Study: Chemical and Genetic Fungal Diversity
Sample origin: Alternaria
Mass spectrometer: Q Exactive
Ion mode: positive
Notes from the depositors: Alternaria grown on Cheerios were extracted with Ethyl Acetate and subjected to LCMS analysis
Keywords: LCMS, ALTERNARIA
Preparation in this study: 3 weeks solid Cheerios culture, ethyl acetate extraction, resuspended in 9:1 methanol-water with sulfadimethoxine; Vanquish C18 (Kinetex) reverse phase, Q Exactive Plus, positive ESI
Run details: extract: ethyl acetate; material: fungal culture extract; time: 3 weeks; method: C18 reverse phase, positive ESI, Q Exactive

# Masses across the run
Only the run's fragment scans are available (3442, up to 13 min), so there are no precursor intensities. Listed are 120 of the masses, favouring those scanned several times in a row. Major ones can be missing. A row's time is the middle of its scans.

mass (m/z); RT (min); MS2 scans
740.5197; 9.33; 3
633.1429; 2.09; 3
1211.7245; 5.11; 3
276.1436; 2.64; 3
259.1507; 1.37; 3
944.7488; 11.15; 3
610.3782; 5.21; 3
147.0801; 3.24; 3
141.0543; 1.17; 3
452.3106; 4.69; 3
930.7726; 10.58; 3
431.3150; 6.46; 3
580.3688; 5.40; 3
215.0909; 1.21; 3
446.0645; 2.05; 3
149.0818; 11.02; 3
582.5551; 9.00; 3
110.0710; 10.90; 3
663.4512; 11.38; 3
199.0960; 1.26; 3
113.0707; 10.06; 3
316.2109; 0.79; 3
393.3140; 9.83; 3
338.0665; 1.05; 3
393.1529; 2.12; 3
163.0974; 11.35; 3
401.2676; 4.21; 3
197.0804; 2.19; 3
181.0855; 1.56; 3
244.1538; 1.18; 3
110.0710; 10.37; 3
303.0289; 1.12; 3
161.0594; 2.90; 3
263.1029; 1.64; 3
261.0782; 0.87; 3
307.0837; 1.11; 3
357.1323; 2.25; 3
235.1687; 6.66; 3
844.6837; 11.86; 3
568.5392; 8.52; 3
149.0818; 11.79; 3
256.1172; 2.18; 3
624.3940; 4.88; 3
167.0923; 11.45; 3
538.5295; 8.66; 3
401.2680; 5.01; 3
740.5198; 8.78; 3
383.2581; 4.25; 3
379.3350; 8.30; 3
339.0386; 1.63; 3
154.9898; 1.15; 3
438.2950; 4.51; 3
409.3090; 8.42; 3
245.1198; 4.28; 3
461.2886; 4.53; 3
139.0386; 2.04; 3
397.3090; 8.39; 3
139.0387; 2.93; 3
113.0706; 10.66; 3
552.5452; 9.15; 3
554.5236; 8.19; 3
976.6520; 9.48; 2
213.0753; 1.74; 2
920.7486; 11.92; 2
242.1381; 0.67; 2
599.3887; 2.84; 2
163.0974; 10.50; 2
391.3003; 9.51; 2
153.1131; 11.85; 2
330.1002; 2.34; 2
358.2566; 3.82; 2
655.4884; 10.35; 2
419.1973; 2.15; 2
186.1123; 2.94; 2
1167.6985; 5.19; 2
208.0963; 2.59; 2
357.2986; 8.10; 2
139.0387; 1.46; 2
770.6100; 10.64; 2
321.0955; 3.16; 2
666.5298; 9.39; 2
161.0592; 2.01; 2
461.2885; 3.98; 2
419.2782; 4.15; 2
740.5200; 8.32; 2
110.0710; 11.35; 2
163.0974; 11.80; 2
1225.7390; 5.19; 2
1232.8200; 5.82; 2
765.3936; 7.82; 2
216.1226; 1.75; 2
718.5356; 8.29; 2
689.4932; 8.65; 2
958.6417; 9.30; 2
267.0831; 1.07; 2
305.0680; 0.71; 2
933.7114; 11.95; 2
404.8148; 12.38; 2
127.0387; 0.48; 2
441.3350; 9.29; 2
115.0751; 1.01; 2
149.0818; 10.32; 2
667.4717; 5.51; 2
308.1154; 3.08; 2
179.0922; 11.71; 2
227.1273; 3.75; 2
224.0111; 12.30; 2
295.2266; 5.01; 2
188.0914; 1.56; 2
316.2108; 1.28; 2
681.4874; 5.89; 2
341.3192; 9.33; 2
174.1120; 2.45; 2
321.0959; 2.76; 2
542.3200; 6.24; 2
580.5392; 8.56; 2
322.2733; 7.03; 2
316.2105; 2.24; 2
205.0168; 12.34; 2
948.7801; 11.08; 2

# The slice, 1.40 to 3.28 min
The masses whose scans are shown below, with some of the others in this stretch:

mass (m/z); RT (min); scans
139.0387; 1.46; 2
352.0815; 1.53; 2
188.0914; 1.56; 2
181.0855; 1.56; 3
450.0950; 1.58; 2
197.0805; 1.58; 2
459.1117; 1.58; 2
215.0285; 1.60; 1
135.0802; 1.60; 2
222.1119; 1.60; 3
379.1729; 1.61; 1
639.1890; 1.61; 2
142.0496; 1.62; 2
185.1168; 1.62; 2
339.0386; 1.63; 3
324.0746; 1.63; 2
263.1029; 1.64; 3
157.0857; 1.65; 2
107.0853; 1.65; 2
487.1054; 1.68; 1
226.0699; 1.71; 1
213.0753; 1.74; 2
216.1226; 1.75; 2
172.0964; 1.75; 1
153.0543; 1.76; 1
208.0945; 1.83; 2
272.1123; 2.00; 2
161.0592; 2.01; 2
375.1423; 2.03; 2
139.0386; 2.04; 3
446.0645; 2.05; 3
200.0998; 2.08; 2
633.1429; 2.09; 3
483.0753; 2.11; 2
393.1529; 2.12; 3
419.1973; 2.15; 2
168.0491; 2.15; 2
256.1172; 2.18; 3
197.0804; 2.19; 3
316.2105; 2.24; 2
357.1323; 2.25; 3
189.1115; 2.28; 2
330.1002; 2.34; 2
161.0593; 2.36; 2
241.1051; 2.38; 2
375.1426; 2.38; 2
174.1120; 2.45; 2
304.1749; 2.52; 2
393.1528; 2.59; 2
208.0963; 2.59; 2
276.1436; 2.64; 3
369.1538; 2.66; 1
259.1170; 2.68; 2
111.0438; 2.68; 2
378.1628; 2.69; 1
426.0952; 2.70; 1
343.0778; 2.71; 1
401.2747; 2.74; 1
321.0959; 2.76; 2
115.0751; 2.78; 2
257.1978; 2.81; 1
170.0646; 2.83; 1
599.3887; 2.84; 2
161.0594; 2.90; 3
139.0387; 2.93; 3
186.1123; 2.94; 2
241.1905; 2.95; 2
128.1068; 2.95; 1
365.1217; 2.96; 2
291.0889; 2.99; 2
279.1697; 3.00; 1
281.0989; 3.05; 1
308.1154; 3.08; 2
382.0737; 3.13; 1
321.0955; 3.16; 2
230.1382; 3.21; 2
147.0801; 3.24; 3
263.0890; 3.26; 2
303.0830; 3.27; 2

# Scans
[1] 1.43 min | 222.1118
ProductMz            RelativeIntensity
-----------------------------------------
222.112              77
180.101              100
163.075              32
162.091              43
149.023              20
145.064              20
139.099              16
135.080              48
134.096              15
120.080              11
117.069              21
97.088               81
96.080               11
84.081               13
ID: Ion formula C12H16NO3+; adduct and structure open.
Annotated peaks:
222.112 = C12H16NO3+ precursor
180.101 = C10H14NO2+ (loss of C2H2O)
163.075 = C10H11O2+ (loss of C2H5NO)
162.091 = C10H12NO+ (loss of C2H4O2)
149.023 = C8H5O3+ (loss of C4H11N)
145.064 = C10H9O+ (loss of C2H7NO2)
135.080 = C9H11O+ (loss of C3H5NO2)
134.096 = C9H12N+ (loss of C3H4O3)
120.080 = C8H10N+ (loss of C4H6O3)
117.069 = C9H9+ (loss of C3H7NO3)
96.080 = C6H10N+ (loss of C6H6O3)
84.081 = C5H10N+ (loss of C7H6O3)

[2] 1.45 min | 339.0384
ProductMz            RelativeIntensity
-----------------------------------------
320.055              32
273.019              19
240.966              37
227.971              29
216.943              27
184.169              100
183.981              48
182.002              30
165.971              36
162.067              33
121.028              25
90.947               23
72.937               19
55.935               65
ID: Reads as iron adduct ion (FeC13H17NO6+).

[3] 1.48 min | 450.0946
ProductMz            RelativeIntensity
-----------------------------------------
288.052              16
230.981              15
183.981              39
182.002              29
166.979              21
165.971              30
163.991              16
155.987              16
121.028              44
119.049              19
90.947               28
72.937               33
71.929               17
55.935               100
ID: No confident formula. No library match.

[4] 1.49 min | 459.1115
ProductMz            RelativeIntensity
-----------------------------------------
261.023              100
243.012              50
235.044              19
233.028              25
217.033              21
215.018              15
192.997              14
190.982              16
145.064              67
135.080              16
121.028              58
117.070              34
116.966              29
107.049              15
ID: Reads as calcium adduct ion (CaC14H26N3O10Na+).

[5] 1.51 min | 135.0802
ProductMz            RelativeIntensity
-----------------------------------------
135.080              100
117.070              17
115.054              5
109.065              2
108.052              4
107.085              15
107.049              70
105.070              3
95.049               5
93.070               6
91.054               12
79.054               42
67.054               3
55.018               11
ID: Ion formula C9H11O+; adduct and structure open.
Annotated peaks:
135.080 = C9H11O+ precursor
117.070 = C9H9+ (loss of H2O)
107.085 = C8H11+ (loss of CO)
107.049 = C7H7O+ (loss of C2H4)
105.070 = C8H9+ (loss of CH2O)
95.049 = C6H7O+ (loss of C3H4)
93.070 = C7H9+ (loss of C2H2O)
91.054 = C7H7+ (loss of C2H4O)
79.054 = C6H7+ (loss of C3H4O)
67.054 = C5H7+ (loss of C4H4O)
55.018 = C3H3O+ (loss of C6H8)

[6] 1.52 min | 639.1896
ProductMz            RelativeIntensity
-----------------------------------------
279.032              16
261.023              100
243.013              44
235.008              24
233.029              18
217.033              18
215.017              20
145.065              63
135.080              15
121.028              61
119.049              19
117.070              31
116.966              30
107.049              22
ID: Fragments with one fitting formula: 135.080 C9H11O+, 117.070 C9H9+, 107.049 C7H7O+. No confident formula. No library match.

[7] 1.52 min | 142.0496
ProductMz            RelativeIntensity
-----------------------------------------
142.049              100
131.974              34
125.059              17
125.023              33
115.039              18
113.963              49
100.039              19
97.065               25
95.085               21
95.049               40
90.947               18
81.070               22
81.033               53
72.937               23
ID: Ion formula C6H8NO3+; adduct and structure open. This scan alone may not settle the call.

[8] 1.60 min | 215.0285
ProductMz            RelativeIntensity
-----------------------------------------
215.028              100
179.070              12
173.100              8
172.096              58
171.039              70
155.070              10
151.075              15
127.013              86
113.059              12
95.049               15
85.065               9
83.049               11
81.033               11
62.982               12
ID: Losses from the precursor: CO2 to 171.039. No confident formula. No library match.

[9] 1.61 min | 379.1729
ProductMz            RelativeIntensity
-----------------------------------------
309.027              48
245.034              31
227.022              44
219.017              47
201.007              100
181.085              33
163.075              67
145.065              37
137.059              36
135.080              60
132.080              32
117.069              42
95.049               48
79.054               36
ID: Ion formula C20H27O7+; adduct and structure open.
Annotated peaks:
181.085 = C10H13O3+ (loss of C10H14O4)
163.075 = C10H11O2+
145.065 = C10H9O+
137.059 = C8H9O2+
135.080 = C9H11O+
117.069 = C9H9+
95.049 = C6H7O+
79.054 = C6H7+

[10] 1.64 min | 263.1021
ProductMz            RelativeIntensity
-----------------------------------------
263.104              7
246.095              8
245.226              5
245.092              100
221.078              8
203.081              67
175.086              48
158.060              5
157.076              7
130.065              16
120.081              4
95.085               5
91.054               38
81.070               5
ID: Likely formula C13H14N2O4 ([M+H]+, ion C13H15N2O4+).
Possible structures for C13H14N2O4 [M+H]+ (probability):
0.46 O=C(O)CC1NC(=O)C(Cc2ccccc2)NC1=O
0.54 something else
Annotated peaks:
263.104 = C13H15N2O4+ precursor
245.092 = C13H13N2O3+ (loss of H2O)
203.081 = C11H11N2O2+ (loss of C2H4O2)
175.086 = C10H11N2O+ (loss of C3H4O3)
158.060 = C10H8NO+ (loss of C3H7NO3)
157.076 = C10H9N2+ (loss of C3H6O4)
130.065 = C9H8N+ (loss of C4H7NO4)
120.081 = C8H10N+ (loss of C5H5NO4)
95.085 = C7H11+ (loss of C6H4N2O4)
91.054 = C7H7+ (loss of C6H8N2O4)
81.070 = C6H9+ (loss of C7H6N2O4)

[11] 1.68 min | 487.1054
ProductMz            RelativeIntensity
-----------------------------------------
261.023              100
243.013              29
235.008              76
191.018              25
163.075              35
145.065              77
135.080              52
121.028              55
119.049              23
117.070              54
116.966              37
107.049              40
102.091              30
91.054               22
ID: Fragments with one fitting formula: 135.080 C9H11O+, 117.070 C9H9+, 107.049 C7H7O+, 102.091 C5H12NO+, 91.054 C7H7+. Formula candidates: C14H24N4O13P+ 0.36; C19H20N4NaO10+ 0.12. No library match.

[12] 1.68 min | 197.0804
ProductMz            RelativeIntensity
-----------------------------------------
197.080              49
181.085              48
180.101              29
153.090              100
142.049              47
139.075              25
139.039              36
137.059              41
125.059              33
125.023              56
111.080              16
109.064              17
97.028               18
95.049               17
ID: Ion formula C10H13O4+; adduct and structure open.
Annotated peaks:
197.080 = C10H13O4+ precursor
153.090 = C9H13O2+ (loss of CO2)
139.075 = C8H11O2+ (loss of C2H2O2)
139.039 = C7H7O3+ (loss of C3H6O)
137.059 = C8H9O2+ (loss of C2H4O2)
125.059 = C7H9O2+ (loss of C3H4O2)
125.023 = C6H5O3+ (loss of C4H8O)
111.080 = C7H11O+ (loss of C3H2O3)
109.064 = C7H9O+ (loss of C3H4O3)
97.028 = C5H5O2+ (loss of C5H8O2)
95.049 = C6H7O+ (loss of C4H6O3)

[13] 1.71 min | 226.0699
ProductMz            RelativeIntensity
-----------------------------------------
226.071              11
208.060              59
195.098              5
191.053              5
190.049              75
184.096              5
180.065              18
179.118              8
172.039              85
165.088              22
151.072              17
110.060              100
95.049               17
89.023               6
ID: Likely formula C10H11NO5 ([M+H]+, ion C10H12NO5+).
Possible structures for C10H11NO5 [M+H]+ (probability):
0.07 O=C(O)CC(O)C(=O)Nc1ccccc1O (in silico)
0.03 O=C(CC(O)C(=O)O)Nc1ccccc1O (in silico)
0.90 something else
Annotated peaks:
226.071 = C10H12NO5+ precursor
208.060 = C10H10NO4+ (loss of H2O)
190.049 = C10H8NO3+ (loss of 2 H2O)
180.065 = C9H10NO3+ (loss of CH2O2)
172.039 = C10H6NO2+ (loss of 3 H2O)
110.060 = C6H8NO+ (loss of C4H4O4)
95.049 = C6H7O+ (loss of C4H5NO4)
89.023 = C3H5O3+ (loss of C7H7NO2)

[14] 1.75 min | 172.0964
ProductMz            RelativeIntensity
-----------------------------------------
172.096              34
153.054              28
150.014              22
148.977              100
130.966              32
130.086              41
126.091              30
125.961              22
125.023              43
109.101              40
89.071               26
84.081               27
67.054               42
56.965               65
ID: Likely formula C8H13NO3 ([M+H]+, ion C8H14NO3+). Much of the strong signal is not assigned to this ion.

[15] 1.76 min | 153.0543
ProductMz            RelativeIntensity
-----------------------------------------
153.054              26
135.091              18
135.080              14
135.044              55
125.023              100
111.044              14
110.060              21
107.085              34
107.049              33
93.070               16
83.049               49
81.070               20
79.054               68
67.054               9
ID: Ion formula C8H9O3+; adduct and structure open.
Annotated peaks:
153.054 = C8H9O3+ precursor
135.044 = C8H7O2+ (loss of H2O)
125.023 = C6H5O3+ (loss of C2H4)
111.044 = C6H7O2+ (loss of C2H2O)
107.049 = C7H7O+ (loss of CH2O2)
83.049 = C5H7O+ (loss of C3H2O2)
81.070 = C6H9+ (loss of C2O3)
79.054 = C6H7+ (loss of C2H2O3)
67.054 = C5H7+ (loss of C3H2O3)

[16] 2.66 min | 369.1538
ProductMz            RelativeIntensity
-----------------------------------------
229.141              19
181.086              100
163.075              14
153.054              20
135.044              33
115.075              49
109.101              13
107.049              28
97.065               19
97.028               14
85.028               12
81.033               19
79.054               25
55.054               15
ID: Likely formula C18H24O8 ([M+H]+, ion C18H25O8+).
Annotated peaks:
181.086 = C10H13O3+ (loss of C8H12O5)
163.075 = C10H11O2+
153.054 = C8H9O3+
135.044 = C8H7O2+
115.075 = C6H11O2+
109.101 = C8H13+
107.049 = C7H7O+
97.065 = C6H9O+
97.028 = C5H5O2+
85.028 = C4H5O2+
81.033 = C5H5O+
79.054 = C6H7+
55.054 = C4H7+

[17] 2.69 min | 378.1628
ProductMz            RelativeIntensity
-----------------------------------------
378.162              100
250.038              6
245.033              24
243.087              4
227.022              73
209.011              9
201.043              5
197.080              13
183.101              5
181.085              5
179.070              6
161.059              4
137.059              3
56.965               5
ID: Ion formula C16H25N3NaO6+; adduct and structure open. Another ion of the same compound would help confirm this.

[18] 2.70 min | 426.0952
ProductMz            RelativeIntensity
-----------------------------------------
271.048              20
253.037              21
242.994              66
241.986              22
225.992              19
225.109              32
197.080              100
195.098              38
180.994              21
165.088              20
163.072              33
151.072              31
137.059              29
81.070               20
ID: Fragments with one fitting formula: 137.059 C8H9O2+, 81.070 C6H9+. No confident formula. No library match.

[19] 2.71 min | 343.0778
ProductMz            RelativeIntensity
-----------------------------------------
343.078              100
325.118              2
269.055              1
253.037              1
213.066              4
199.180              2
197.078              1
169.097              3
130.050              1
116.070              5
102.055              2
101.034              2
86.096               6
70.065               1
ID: Fragments with one fitting formula: 169.097 C8H13N2O2+, 130.050 C5H8NO3+, 116.070 C5H10NO2+, 102.055 C4H8NO2+, 101.034 C3H5N2O2+, 86.096 C5H12N+, 70.065 C4H8N+. No confident formula. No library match.

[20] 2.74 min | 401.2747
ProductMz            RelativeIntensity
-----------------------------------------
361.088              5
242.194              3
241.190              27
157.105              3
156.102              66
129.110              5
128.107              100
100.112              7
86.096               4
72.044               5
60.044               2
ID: Formula candidates: C19H37N4O5+ 0.82. If right, neutral C19H36N4O5, [M+H]+. Under C19H37N4O5+: fragments: 241.190 C13H25N2O2+, 156.102 C8H14NO2+, 128.107 C7H14NO+, 100.112 C6H14N+, 86.096 C5H12N+, 72.044 C3H6NO+. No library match.

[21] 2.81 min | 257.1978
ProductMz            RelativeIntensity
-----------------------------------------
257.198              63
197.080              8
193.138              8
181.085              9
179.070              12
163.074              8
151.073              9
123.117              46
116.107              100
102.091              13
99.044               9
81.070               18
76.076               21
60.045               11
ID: Fragments with one fitting formula: 123.117 C9H15+, 116.107 C6H14NO+, 102.091 C5H12NO+, 81.070 C6H9+, 76.076 C3H10NO+, 60.045 C2H6NO+. No confident formula. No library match.

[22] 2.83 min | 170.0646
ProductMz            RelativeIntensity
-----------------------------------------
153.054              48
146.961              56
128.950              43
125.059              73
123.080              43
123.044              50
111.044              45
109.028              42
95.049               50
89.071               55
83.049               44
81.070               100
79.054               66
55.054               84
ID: Fragments with one fitting formula: 123.080 C8H11O+, 95.049 C6H7O+, 83.049 C5H7O+, 81.070 C6H9+, 79.054 C6H7+, 55.054 C4H7+. No confident formula. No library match.

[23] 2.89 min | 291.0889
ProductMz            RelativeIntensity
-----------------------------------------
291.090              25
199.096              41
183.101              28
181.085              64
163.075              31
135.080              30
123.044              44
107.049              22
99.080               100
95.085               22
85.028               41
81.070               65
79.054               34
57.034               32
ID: Likely formula C12H18O6S ([M+H]+, ion C12H19O6S+).
Annotated peaks:
291.090 = C12H19O6S+ precursor
199.096 = C10H15O4+ (loss of C2H4O2S)
183.101 = C10H15O3+ (loss of C2H4O3S)
181.085 = C10H13O3+ (loss of C2H6O3S)
163.075 = C10H11O2+
135.080 = C9H11O+ (loss of C3H8O5S)
123.044 = C7H7O2+ (loss of C5H12O4S)
107.049 = C7H7O+ (loss of C5H12O5S)
99.080 = C6H11O+ (loss of C6H8O5S)
95.085 = C7H11+ (loss of C5H8O6S)
85.028 = C4H5O2+
81.070 = C6H9+
79.054 = C6H7+
57.034 = C3H5O+

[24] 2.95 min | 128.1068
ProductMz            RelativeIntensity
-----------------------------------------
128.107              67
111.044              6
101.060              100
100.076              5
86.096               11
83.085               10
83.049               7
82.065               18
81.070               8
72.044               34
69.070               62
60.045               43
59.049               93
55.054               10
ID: Ion formula C7H14NO+; adduct and structure open.
Annotated peaks:
128.107 = C7H14NO+ precursor
100.076 = C5H10NO+ (loss of C2H4)
86.096 = C5H12N+ (loss of C2H2O)
83.085 = C6H11+ (loss of CH3NO)
83.049 = C5H7O+ (loss of C2H7N)
82.065 = C5H8N+ (loss of C2H6O)
81.070 = C6H9+ (loss of CH5NO)
72.044 = C3H6NO+ (loss of C4H8)
69.070 = C5H9+ (loss of C2H5NO)
60.045 = C2H6NO+ (loss of C5H8)
59.049 = C3H7O+ (loss of C4H7N)
55.054 = C4H7+ (loss of C3H7NO)

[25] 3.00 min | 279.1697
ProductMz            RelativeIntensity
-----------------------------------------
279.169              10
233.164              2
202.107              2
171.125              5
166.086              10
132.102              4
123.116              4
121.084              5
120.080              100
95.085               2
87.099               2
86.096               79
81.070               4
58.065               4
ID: [M+H]+ of C15H22N2O3; a weak lead is H-Phe-Leu-OH, CC(C)CC(NC(=O)C(N)Cc1ccccc1)C(=O)O or something close to it. Likely class: Carboxylic acids and derivatives.
Annotated peaks:
279.169 = C15H23N2O3+ precursor
166.086 = C9H12NO2+ (loss of C6H11NO)
120.080 = C8H10N+ (loss of C7H13NO3)
86.096 = C5H12N+ (loss of C10H11NO3)
58.065 = C3H8N+

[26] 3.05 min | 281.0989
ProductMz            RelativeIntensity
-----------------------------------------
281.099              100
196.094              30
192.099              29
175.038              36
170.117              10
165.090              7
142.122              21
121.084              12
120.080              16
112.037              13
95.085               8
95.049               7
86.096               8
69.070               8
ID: Fragments with one fitting formula: 120.080 C8H10N+, 95.085 C7H11+, 95.049 C6H7O+, 86.096 C5H12N+, 69.070 C5H9+. No confident formula. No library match.

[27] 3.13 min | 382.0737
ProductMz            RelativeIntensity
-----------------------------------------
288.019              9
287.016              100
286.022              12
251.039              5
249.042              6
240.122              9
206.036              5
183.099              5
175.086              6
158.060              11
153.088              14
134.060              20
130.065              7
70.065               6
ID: Best ion formula, uncertain: C14H20Cl2N3O5+. The selected precursor is its M+2 isotope peak.

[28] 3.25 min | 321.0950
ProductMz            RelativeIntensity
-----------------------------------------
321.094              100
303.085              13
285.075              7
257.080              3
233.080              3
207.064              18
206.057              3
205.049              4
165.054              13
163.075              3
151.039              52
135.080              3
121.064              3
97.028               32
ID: Losses from the precursor: H2O to 303.085, 2 H2O to 285.075. Formula candidates: C16H17O7+ 0.88; C15H14N4NaO3+ 0.08. If right, neutral C16H16O7, [M+H]+. Under C16H17O7+: assigned product ions: 303.085 C16H15O6+, 285.075 C16H13O5+, 257.080 C15H13O4+, 233.080 C13H13O4+, 207.064 C11H11O4+, 205.049 C11H9O4+, 165.054 C9H9O3+, 163.075 C10H11O2+, 151.039 C8H7O3+, 135.080 C9H11O+, 121.064 C8H9O+, 97.028 C5H5O2+. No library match.

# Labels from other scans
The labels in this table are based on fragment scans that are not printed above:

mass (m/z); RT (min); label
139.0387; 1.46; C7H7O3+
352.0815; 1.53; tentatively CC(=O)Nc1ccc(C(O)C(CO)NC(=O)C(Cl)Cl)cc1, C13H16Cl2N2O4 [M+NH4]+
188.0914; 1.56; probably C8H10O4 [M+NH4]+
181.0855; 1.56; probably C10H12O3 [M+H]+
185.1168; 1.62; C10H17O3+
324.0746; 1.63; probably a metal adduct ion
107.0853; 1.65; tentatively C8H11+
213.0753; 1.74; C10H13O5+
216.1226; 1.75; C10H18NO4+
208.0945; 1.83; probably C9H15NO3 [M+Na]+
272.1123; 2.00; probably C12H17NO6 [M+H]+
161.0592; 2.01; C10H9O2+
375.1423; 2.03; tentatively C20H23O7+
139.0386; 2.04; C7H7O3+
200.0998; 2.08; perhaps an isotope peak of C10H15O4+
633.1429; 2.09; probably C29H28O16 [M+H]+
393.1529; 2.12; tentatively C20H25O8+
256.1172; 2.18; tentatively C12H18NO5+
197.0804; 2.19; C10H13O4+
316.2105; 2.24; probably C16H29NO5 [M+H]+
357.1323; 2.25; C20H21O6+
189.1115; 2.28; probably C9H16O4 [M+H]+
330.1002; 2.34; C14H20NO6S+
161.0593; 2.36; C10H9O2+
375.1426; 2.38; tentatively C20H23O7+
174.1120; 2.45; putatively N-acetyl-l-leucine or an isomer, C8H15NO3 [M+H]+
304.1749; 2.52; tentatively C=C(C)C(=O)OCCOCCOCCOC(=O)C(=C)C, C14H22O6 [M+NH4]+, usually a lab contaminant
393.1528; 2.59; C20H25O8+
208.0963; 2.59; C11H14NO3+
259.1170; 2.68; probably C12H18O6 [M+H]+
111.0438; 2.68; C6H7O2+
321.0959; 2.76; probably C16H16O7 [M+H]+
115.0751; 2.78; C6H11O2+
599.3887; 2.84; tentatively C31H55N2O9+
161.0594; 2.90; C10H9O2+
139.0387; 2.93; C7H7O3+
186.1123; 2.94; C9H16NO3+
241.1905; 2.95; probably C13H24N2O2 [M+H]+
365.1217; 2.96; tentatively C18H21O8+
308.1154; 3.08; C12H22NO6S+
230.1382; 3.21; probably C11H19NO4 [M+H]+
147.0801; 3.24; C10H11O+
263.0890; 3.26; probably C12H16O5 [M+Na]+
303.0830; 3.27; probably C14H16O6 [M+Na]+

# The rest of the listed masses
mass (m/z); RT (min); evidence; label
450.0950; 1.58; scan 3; not assigned
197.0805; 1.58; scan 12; C10H13O4+
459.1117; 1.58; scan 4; probably a calcium adduct ion
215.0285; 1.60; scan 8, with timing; probably [M+2Na-H]+ of the molecule that gives 188.0914 (C8H10O4)
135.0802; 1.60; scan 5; C9H11O+
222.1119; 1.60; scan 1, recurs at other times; C12H16NO3+ (perhaps background, or a peak's tail)
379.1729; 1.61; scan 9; C20H27O7+
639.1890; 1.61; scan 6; not assigned
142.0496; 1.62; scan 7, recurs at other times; probably C6H8NO3+ (perhaps background, or a peak's tail)
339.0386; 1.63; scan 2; probably an iron adduct ion
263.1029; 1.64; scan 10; probably C13H14N2O4 [M+H]+
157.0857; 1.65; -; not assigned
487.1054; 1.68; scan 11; not assigned
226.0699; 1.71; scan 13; probably C10H11NO5 [M+H]+
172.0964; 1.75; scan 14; probably C8H13NO3 [M+H]+ (the spectrum may be mixed)
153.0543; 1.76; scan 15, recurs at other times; C8H9O3+ (perhaps background, or a peak's tail)
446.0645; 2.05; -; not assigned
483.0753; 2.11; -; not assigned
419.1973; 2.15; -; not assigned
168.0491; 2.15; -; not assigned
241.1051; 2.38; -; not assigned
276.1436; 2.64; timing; probably [M+NH4]+ of the molecule that gives 259.1170 (C12H18O6)
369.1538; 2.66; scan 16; probably C18H24O8 [M+H]+
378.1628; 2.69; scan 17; probably C16H25N3NaO6+
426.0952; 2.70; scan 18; not assigned
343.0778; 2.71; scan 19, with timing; probably [M+Na]+ of the molecule that gives 321.0959 (C16H16O7)
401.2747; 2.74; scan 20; not assigned
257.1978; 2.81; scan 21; not assigned
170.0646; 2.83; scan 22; not assigned
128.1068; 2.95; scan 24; C7H14NO+
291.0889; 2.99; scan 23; probably C12H18O6S [M+H]+
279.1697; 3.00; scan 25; tentatively H-Phe-Leu-OH or an isomer, C15H22N2O3 [M+H]+
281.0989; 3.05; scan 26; not assigned
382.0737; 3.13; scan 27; perhaps an isotope peak of C14H20Cl2N3O5+
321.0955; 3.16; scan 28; not assigned

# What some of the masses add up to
- At 1.56 min, 2 masses probably come from one molecule, C8H10O4: 188.0914 [M+NH4]+ and 215.0285 [M+2Na-H]+.
- At 2.68 min, 2 masses probably come from one molecule, C12H18O6: 259.1170 [M+H]+ and 276.1436 [M+NH4]+.
- At 2.76 min, 2 masses probably come from one molecule, C16H16O7: 321.0959 [M+H]+ and 343.0778 [M+Na]+.